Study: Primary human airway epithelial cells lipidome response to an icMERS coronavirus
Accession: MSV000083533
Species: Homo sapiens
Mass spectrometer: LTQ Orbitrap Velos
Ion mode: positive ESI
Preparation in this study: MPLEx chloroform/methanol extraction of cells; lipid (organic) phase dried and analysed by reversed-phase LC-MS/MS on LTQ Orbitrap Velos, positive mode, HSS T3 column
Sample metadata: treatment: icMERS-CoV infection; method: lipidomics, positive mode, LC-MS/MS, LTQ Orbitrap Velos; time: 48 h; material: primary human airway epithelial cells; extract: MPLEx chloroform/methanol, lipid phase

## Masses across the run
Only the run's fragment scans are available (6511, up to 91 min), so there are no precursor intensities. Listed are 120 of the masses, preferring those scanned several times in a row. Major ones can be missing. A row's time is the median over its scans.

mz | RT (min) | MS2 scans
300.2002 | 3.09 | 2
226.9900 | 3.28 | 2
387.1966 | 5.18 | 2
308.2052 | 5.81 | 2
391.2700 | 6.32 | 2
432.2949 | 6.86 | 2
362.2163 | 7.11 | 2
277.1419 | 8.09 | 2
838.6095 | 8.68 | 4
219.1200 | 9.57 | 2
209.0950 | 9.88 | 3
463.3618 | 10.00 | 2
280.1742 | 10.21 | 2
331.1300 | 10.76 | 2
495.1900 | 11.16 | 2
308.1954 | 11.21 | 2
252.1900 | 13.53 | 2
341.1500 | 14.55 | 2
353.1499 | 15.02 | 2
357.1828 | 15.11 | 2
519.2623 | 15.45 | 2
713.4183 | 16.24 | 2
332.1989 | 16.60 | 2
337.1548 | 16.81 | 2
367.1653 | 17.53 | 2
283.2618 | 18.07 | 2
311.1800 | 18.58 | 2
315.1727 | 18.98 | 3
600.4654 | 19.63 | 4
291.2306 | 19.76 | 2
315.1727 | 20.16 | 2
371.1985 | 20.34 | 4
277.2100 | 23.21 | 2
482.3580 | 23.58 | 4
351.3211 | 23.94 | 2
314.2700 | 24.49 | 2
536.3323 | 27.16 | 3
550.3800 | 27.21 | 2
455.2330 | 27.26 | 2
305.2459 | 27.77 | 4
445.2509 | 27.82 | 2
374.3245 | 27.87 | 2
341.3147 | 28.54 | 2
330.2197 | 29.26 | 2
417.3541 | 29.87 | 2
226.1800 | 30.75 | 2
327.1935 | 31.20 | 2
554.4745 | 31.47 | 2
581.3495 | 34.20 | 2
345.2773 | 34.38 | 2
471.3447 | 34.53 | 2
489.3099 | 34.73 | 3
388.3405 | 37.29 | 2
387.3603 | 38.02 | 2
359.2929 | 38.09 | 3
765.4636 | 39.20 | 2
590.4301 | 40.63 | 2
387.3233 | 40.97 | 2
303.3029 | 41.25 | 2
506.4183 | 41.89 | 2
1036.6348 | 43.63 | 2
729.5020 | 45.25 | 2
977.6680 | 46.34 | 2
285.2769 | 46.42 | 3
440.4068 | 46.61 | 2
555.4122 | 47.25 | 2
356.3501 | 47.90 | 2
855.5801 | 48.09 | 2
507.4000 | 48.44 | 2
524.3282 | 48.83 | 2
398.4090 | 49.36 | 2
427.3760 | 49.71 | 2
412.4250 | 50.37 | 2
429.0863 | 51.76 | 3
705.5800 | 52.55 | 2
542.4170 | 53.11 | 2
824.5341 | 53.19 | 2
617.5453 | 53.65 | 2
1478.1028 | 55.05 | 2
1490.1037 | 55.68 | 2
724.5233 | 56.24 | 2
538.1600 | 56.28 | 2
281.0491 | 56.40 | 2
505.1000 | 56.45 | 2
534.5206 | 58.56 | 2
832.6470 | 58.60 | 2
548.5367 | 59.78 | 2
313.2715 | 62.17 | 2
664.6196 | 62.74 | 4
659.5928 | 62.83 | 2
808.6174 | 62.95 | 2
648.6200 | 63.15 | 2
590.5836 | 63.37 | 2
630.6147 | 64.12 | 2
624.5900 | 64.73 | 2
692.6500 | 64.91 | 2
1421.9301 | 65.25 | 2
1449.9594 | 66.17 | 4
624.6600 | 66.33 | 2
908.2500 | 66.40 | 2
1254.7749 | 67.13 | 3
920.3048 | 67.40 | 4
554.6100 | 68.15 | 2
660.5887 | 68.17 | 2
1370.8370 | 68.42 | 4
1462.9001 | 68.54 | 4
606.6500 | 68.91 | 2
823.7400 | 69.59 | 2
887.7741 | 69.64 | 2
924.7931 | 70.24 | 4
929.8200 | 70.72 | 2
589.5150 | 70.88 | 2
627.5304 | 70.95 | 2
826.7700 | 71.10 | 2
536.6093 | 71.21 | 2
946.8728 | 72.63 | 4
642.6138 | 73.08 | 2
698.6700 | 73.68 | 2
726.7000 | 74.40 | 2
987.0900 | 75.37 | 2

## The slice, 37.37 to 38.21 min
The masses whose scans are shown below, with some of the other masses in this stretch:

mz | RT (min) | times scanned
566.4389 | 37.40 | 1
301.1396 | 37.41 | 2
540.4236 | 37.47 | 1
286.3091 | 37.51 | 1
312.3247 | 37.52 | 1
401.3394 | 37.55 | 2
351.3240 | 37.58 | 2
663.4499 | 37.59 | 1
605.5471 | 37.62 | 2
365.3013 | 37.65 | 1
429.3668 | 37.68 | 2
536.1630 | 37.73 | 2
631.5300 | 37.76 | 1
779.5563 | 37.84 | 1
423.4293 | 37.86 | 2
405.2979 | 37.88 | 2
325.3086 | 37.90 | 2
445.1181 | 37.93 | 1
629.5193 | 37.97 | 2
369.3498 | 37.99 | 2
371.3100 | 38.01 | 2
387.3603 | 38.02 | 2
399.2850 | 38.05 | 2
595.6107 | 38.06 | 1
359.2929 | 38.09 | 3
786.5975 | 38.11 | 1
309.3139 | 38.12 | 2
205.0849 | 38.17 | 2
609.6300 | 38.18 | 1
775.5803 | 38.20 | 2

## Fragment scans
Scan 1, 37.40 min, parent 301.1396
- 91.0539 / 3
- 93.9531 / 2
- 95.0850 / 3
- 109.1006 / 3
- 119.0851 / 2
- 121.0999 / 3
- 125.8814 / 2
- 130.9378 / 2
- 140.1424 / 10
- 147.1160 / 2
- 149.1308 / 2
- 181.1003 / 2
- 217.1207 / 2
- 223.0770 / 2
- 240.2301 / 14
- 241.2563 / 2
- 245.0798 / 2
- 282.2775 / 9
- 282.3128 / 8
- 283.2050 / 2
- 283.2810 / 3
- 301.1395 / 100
Tentative composition C16H22NaO4+. The call may need more than this one scan.

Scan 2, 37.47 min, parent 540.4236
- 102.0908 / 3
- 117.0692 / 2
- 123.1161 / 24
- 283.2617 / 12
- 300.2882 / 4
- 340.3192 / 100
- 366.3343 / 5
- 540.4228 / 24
Ion C31H58NO6+, likely [M+H]+ of C31H57NO6; structure open. Likely class: Fatty Acyls.
Annotated peaks:
  123.1161: C9H15+
  283.2617: C18H35O2+
  340.3192: C21H42NO2+
  366.3343: C23H44NO2+
  540.4228: precursor
Candidates for C31H57NO6 [M+H]+, with the chance of each:
  CCCCCCCCCCCCCCCC(=O)OCCN1C(C)(C)CC(OC(=O)CCC(=O)O)CC1(C)C (in silico): 0.22
  none of these: 0.78

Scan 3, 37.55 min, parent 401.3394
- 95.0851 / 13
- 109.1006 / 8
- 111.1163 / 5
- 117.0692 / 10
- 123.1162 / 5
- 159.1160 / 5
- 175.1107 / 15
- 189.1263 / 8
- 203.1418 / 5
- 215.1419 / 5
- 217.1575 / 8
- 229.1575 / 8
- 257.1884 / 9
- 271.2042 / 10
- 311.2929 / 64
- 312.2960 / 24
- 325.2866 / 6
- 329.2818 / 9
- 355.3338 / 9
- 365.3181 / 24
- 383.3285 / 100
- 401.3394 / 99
Ion formula C27H45O2+; adduct and structure open. Likely class: Steroids and steroid derivatives.
Annotated peaks:
  95.0851: C7H11+
  109.1006: C8H13+
  111.1163: C8H15+
  117.0692: C9H9+
  123.1162: C9H15+
  159.1160: C12H15+
  175.1107: C12H15O+
  189.1263: C13H17O+
  203.1418: C14H19O+
  215.1419: C15H19O+
  217.1575: C15H21O+
  229.1575: C16H21O+
  257.1884: C18H25O+
  271.2042: C19H27O+
  311.2929: C20H39O2+ (C7H6 lost)
  325.2866: C24H37+ (C3H8O2 lost)
  329.2818: C23H37O+ (C4H8O lost)
  355.3338: C26H43+ (CH2O2 lost)
  365.3181: C27H41+ (2 H2O lost)
  383.3285: C27H43O+ (H2O lost)
  401.3394: precursor

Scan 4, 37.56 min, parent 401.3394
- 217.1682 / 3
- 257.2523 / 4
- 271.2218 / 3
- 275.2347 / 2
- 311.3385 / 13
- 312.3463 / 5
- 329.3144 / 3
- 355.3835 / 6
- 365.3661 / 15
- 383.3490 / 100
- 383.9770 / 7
Ion formula C27H45O2+; adduct and structure open. This scan alone may not settle the call. Much of the strong signal is not assigned to this ion.

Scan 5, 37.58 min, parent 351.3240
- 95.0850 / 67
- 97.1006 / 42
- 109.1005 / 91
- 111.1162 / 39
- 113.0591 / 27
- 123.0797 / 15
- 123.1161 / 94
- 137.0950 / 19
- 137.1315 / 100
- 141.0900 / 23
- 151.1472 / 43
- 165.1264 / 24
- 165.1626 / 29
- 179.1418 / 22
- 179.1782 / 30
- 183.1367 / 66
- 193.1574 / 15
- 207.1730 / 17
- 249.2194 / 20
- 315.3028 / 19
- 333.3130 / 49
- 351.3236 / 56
Ion formula C23H43O2+; adduct and structure open.
Annotated peaks:
  95.0850: C7H11+
  97.1006: C7H13+
  109.1005: C8H13+
  111.1162: C8H15+
  113.0591: C6H9O2+
  123.0797: C8H11O+
  123.1161: C9H15+
  137.0950: C9H13O+
  137.1315: C10H17+
  141.0900: C8H13O2+
  151.1472: C11H19+
  165.1264: C11H17O+
  165.1626: C12H21+
  179.1418: C12H19O+
  179.1782: C13H23+
  183.1367: C11H19O2+
  193.1574: C13H21O+
  207.1730: C14H23O+
  249.2194: C17H29O+
  315.3028: C23H39+ (2 H2O lost)
  333.3130: C23H41O+ (H2O lost)
  351.3236: precursor

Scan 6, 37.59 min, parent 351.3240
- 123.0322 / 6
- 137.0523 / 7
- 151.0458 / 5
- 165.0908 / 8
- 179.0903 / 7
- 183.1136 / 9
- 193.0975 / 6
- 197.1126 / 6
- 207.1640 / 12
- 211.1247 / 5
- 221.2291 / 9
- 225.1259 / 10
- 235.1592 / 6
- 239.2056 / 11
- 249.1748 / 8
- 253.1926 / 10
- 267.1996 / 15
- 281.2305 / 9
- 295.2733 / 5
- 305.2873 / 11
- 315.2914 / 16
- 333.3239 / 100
Ion formula C23H43O2+; adduct and structure open. This scan alone may not settle the call. Much of the strong signal is not assigned to this ion.

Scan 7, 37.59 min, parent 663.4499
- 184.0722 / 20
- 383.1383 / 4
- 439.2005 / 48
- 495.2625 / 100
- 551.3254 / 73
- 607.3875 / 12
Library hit: Tris(2,4-di-tert-butylphenyl)phosphate; C42H63O4P; [M+H]+; CC(C)(C)c1ccc(OP(=O)(Oc2ccc(C(C)(C)C)cc2C(C)(C)C)Oc2ccc(C(C)(C)C)cc2C(C)(C)C)c(C(C)(C)C)c1. Isomers are not excluded.
Annotated peaks:
  383.1383: C22H24O4P+
  439.2005: C26H32O4P+
  495.2625: C30H40O4P+
  551.3254: C34H48O4P+
  607.3875: C38H56O4P+ (C4H8 lost)

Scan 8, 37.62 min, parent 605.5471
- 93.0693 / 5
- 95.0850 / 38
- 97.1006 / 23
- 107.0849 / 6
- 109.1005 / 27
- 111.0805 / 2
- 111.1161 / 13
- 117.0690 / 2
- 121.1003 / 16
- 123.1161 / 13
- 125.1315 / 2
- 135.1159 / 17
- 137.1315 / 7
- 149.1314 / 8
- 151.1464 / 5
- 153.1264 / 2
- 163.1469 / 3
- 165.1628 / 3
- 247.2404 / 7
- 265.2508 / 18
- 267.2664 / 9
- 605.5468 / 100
Ion C39H73O4+, likely [M+H-H2O]+ of C39H74O5; structure open.
Annotated peaks:
  93.0693: C7H9+
  95.0850: C7H11+
  97.1006: C7H13+
  107.0849: C8H11+
  109.1005: C8H13+
  111.1161: C8H15+
  117.0690: C9H9+
  121.1003: C9H13+
  123.1161: C9H15+
  125.1315: C9H17+
  135.1159: C10H15+
  137.1315: C10H17+
  149.1314: C11H17+
  151.1464: C11H19+
  153.1264: C10H17O+
  163.1469: C12H19+
  165.1628: C12H21+
  247.2404: C18H31+
  265.2508: C18H33O+
  267.2664: C18H35O+
  605.5468: precursor

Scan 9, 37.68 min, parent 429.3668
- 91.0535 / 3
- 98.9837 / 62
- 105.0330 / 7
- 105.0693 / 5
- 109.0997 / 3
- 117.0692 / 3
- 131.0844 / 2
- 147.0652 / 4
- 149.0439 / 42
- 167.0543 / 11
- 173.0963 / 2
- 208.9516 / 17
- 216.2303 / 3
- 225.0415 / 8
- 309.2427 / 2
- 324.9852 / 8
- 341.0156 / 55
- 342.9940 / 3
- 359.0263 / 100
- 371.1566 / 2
Reads as siloxane background ion.

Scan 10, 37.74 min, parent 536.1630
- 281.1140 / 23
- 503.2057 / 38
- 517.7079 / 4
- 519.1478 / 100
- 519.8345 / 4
Reads as siloxane background ion. This scan alone may not settle the call.

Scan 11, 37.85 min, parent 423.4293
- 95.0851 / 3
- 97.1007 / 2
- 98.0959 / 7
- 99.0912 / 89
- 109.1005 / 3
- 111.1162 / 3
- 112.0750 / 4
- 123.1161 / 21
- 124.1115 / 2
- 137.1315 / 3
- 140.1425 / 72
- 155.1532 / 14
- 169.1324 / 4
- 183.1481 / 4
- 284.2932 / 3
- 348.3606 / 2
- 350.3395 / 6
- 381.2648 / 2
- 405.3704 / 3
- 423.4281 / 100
[M+H]+ of C27H54N2O; a weak lead is N-(2,2,6,6-tetramethylpiperidin-4-yl)octadecanamide, CCCCCCCCCCCCCCCCCC(=O)NC1CC(C)(C)NC(C)(C)C1 or something close to it.
Annotated peaks:
  98.0959: C6H12N+
  99.0912: C5H11N2+
  112.0750: C6H10NO+
  123.1161: C9H15+
  140.1425: C9H18N+
  155.1532: C9H19N2+
  169.1324: C9H17N2O+
  183.1481: C10H19N2O+
  350.3395: C23H44NO+ (C4H11N lost)
  423.4281: precursor

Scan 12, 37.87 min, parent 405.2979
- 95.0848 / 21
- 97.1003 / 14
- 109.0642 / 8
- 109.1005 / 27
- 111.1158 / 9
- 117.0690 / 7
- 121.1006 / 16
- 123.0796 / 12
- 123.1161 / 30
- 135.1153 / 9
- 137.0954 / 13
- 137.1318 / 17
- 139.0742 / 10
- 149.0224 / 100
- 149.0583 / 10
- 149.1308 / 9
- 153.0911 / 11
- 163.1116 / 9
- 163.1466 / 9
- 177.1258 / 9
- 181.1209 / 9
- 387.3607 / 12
Ion C25H41O4+, likely [M+H]+ of C25H40O4; structure open.
Annotated peaks:
  95.0848: C7H11+
  97.1003: C7H13+
  109.0642: C7H9O+
  109.1005: C8H13+
  111.1158: C8H15+
  117.0690: C9H9+
  121.1006: C9H13+
  123.0796: C8H11O+
  123.1161: C9H15+
  135.1153: C10H15+
  137.0954: C9H13O+
  137.1318: C10H17+
  139.0742: C8H11O2+
  149.0224: C8H5O3+
  149.0583: C9H9O2+
  149.1308: C11H17+
  163.1116: C11H15O+
  163.1466: C12H19+
  177.1258: C12H17O+
  181.1209: C11H17O2+

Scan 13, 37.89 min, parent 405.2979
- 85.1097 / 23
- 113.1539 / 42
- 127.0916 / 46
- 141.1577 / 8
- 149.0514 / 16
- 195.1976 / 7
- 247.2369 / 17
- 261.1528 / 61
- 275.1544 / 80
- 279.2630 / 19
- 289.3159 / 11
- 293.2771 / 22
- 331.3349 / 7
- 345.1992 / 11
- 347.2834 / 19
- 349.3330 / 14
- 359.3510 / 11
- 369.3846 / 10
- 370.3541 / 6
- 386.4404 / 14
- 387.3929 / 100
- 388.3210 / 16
Ion formula C25H41O4+; adduct and structure open. This scan alone may not settle the call. Much of the strong signal is not assigned to this ion.

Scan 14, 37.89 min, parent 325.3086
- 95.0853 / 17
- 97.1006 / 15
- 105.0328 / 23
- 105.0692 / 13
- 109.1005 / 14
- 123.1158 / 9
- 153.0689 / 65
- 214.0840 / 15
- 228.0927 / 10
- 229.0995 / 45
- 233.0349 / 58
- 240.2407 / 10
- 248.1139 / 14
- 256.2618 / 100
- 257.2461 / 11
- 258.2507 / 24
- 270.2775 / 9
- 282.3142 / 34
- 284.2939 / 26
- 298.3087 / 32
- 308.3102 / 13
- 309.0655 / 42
Ion formula C21H41O2+; adduct and structure open. This scan alone may not settle the call.

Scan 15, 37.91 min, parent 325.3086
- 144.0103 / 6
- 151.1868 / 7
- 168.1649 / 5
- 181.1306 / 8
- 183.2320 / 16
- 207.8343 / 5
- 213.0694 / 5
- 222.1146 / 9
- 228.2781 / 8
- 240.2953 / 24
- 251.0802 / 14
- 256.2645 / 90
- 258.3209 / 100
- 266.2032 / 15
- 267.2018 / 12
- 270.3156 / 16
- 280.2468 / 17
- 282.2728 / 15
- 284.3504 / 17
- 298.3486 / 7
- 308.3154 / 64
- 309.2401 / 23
Ion formula C21H41O2+; adduct and structure open. This scan alone may not settle the call. Much of the strong signal is not assigned to this ion.

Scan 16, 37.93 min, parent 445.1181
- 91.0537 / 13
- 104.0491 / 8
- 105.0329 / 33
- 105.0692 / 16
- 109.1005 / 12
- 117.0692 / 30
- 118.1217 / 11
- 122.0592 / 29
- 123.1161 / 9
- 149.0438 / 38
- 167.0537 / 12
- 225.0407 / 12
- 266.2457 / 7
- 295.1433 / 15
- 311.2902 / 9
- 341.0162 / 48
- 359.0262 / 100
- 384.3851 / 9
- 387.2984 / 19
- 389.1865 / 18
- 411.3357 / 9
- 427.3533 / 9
By mass alone: 123.1161 C9H15+, 118.1217 C6H16NO+, 117.0692 C9H9+, 109.1005 C8H13+, 105.0692 C8H9+, 104.0491 C7H6N+, 91.0537 C7H7+.

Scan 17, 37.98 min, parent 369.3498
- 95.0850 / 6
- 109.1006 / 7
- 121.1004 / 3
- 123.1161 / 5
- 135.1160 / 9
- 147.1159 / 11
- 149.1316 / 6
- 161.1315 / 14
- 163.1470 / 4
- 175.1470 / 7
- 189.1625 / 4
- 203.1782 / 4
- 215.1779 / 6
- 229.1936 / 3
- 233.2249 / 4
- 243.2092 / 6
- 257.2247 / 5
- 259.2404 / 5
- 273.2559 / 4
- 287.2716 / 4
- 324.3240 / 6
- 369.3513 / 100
Ion formula C27H45+; adduct and structure open.
Annotated peaks:
  95.0850: C7H11+
  109.1006: C8H13+
  121.1004: C9H13+
  123.1161: C9H15+
  135.1160: C10H15+
  147.1159: C11H15+
  149.1316: C11H17+
  161.1315: C12H17+
  163.1470: C12H19+
  175.1470: C13H19+
  189.1625: C14H21+
  203.1782: C15H23+
  215.1779: C16H23+
  229.1936: C17H25+
  233.2249: C17H29+
  243.2092: C18H27+
  257.2247: C19H29+
  259.2404: C19H31+
  273.2559: C20H33+ (C7H12 lost)
  287.2716: C21H35+ (C6H10 lost)
  369.3513: precursor

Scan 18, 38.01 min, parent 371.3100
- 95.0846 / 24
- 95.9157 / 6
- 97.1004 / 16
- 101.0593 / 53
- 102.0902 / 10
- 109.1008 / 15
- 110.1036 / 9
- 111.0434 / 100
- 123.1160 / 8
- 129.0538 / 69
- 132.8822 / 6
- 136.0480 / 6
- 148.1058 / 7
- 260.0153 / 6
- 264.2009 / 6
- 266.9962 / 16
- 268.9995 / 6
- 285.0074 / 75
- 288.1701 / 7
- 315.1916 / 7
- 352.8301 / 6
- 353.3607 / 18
By mass alone: 123.1160 C9H15+, 109.1008 C8H13+, 101.0593 C5H9O2+, 97.1004 C7H13+, 95.0846 C7H11+.

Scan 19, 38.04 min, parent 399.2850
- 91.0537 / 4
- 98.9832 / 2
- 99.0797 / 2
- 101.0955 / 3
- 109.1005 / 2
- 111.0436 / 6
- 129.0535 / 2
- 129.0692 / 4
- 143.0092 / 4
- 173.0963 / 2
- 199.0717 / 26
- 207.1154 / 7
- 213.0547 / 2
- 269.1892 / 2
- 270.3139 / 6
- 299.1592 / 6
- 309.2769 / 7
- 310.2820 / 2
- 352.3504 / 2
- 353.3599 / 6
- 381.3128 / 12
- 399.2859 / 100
Tentative composition C24H40NaO3+.
Annotated peaks:
  91.0537: C7H7+
  99.0797: C6H11O+
  101.0955: C6H13O+
  109.1005: C8H13+
  111.0436: C6H7O2+
  129.0535: C6H9O3+
  129.0692: C10H9+
  143.0092: C7H4NaO2+
  199.0717: C11H12NaO2+
  299.1592: C17H24NaO3+
  309.2769: C20H37O2+ (C4H3NaO lost)
  399.2859: precursor

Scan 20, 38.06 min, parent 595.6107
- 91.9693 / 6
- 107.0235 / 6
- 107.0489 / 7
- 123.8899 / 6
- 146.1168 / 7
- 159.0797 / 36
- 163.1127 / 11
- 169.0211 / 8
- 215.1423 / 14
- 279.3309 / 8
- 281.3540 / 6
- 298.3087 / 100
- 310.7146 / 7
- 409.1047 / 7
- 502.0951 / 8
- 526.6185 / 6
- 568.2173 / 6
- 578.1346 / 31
The ion at 298.3087 would be the monomer if this is a proton-bound dimer. By mass alone: 146.1168 C7H16NO2+, 107.0489 C7H7O+.

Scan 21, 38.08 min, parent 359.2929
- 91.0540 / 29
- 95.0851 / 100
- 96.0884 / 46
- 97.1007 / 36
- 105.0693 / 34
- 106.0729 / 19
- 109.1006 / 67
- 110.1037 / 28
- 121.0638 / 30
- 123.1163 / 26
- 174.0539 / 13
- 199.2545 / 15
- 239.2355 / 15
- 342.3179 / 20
Ion formula C24H39O2+; adduct and structure open.
Annotated peaks:
  91.0540: C7H7+
  95.0851: C7H11+
  97.1007: C7H13+
  105.0693: C8H9+
  109.1006: C8H13+
  121.0638: C8H9O+
  123.1163: C9H15+
  239.2355: C16H31O+
Candidates, with the chance of each:
  1-Phenyloctadecane-1,3-dione, CCCCCCCCCCCCCCCC(=O)CC(=O)c1ccccc1 as [M+H]+: 0.06
  [(2R)-2-hydroxy-2-phenylethyl] hexadecanoate, CCCCCCCCCCCCCCCC(=O)OCC(O)c1ccccc1 as [M+H-H2O]+: 0.04
  (4-ethenylphenyl) hexadecanoate, C=Cc1ccc(OC(=O)CCCCCCCCCCCCCCC)cc1 as [M+H]+: 0.03
  [(Z)-2-phenylethenyl] hexadecanoate, CCCCCCCCCCCCCCCC(=O)OC=Cc1ccccc1 as [M+H]+ (in silico): 0.03
  none of these: 0.84

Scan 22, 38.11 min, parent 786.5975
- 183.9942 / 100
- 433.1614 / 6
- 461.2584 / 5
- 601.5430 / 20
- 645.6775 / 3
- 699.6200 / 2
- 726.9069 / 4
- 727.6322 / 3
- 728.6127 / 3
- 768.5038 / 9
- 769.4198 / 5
Tentative composition C44H85NO8P+.

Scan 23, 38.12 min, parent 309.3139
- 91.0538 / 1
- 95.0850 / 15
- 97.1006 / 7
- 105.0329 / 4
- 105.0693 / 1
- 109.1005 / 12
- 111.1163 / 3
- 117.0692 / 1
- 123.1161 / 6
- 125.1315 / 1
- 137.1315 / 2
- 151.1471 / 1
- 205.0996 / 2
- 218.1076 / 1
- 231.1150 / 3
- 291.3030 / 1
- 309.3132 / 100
Ion formula C21H41O+; adduct and structure open.
Annotated peaks:
  95.0850: C7H11+
  97.1006: C7H13+
  109.1005: C8H13+
  111.1163: C8H15+
  123.1161: C9H15+
  125.1315: C9H17+
  137.1315: C10H17+
  151.1471: C11H19+
  309.3132: precursor

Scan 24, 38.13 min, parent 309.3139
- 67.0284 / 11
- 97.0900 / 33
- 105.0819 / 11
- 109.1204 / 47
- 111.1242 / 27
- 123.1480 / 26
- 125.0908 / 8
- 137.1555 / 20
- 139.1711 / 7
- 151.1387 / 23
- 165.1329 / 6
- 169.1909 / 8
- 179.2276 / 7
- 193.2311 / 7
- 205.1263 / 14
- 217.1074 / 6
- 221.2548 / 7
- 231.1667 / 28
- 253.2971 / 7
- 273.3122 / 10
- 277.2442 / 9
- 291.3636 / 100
Ion formula C21H41O+; adduct and structure open. This scan alone may not settle the call.

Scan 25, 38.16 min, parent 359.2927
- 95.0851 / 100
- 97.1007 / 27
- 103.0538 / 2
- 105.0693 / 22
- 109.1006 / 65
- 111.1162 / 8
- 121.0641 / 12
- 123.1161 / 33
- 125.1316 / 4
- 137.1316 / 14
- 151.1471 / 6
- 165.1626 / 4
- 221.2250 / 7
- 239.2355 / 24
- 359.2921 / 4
Ion formula C24H39O2+; adduct and structure open.
Annotated peaks:
  95.0851: C7H11+
  97.1007: C7H13+
  105.0693: C8H9+
  109.1006: C8H13+
  111.1162: C8H15+
  121.0641: C8H9O+
  123.1161: C9H15+
  137.1316: C10H17+
  151.1471: C11H19+
  221.2250: C16H29+
  239.2355: C16H31O+
  359.2921: precursor

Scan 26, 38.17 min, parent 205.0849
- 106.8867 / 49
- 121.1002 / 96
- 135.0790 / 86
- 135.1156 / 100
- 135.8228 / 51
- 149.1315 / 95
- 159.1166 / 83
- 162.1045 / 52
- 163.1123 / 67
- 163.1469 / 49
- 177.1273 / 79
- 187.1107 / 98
Tentative composition C12H13O3+. The call may need more than this one scan.

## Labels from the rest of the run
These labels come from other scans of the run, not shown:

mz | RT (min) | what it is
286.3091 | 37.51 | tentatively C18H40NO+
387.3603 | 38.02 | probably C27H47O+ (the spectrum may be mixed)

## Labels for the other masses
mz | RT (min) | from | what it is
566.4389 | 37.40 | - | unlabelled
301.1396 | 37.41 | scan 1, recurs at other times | tentatively C16H22NaO4+ (perhaps background, or a peak's tail)
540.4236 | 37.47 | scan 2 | probably C31H57NO6 [M+H]+
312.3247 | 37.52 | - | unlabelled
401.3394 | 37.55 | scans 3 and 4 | C27H45O2+
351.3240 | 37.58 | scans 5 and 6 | C23H43O2+
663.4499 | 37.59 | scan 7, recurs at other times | putatively Tris(2,4-di-tert-butylphenyl)phosphate, C42H63O4P [M+H]+, usually a lab contaminant (perhaps background, or a peak's tail)
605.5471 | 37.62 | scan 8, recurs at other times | probably C39H74O5 [M+H-H2O]+ (perhaps background, or a peak's tail)
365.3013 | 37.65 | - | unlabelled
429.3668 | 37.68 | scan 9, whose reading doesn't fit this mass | unlabelled
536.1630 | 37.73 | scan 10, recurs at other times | probably a siloxane background ion (perhaps background, or a peak's tail)
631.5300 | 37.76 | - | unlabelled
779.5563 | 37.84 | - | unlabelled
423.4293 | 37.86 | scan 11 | tentatively N-(2,2,6,6-tetramethylpiperidin-4-yl)octadecanamide or an isomer, C27H54N2O [M+H]+, usually a lab contaminant
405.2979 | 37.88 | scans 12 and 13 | probably C25H40O4 [M+H]+
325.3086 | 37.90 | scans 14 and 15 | probably C21H41O2+
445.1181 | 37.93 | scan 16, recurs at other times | unlabelled (perhaps background, or a peak's tail)
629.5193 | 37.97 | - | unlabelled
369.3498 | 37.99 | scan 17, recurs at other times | C27H45+ (perhaps background, or a peak's tail)
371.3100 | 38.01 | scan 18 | unlabelled
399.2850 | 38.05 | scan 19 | tentatively C24H40NaO3+
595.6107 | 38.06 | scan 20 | unlabelled
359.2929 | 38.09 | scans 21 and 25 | C24H39O2+
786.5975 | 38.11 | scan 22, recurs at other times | tentatively C44H85NO8P+ (perhaps background, or a peak's tail)
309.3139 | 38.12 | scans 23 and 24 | C21H41O+
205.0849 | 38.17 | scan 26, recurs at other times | tentatively C12H13O3+ (perhaps background, or a peak's tail)
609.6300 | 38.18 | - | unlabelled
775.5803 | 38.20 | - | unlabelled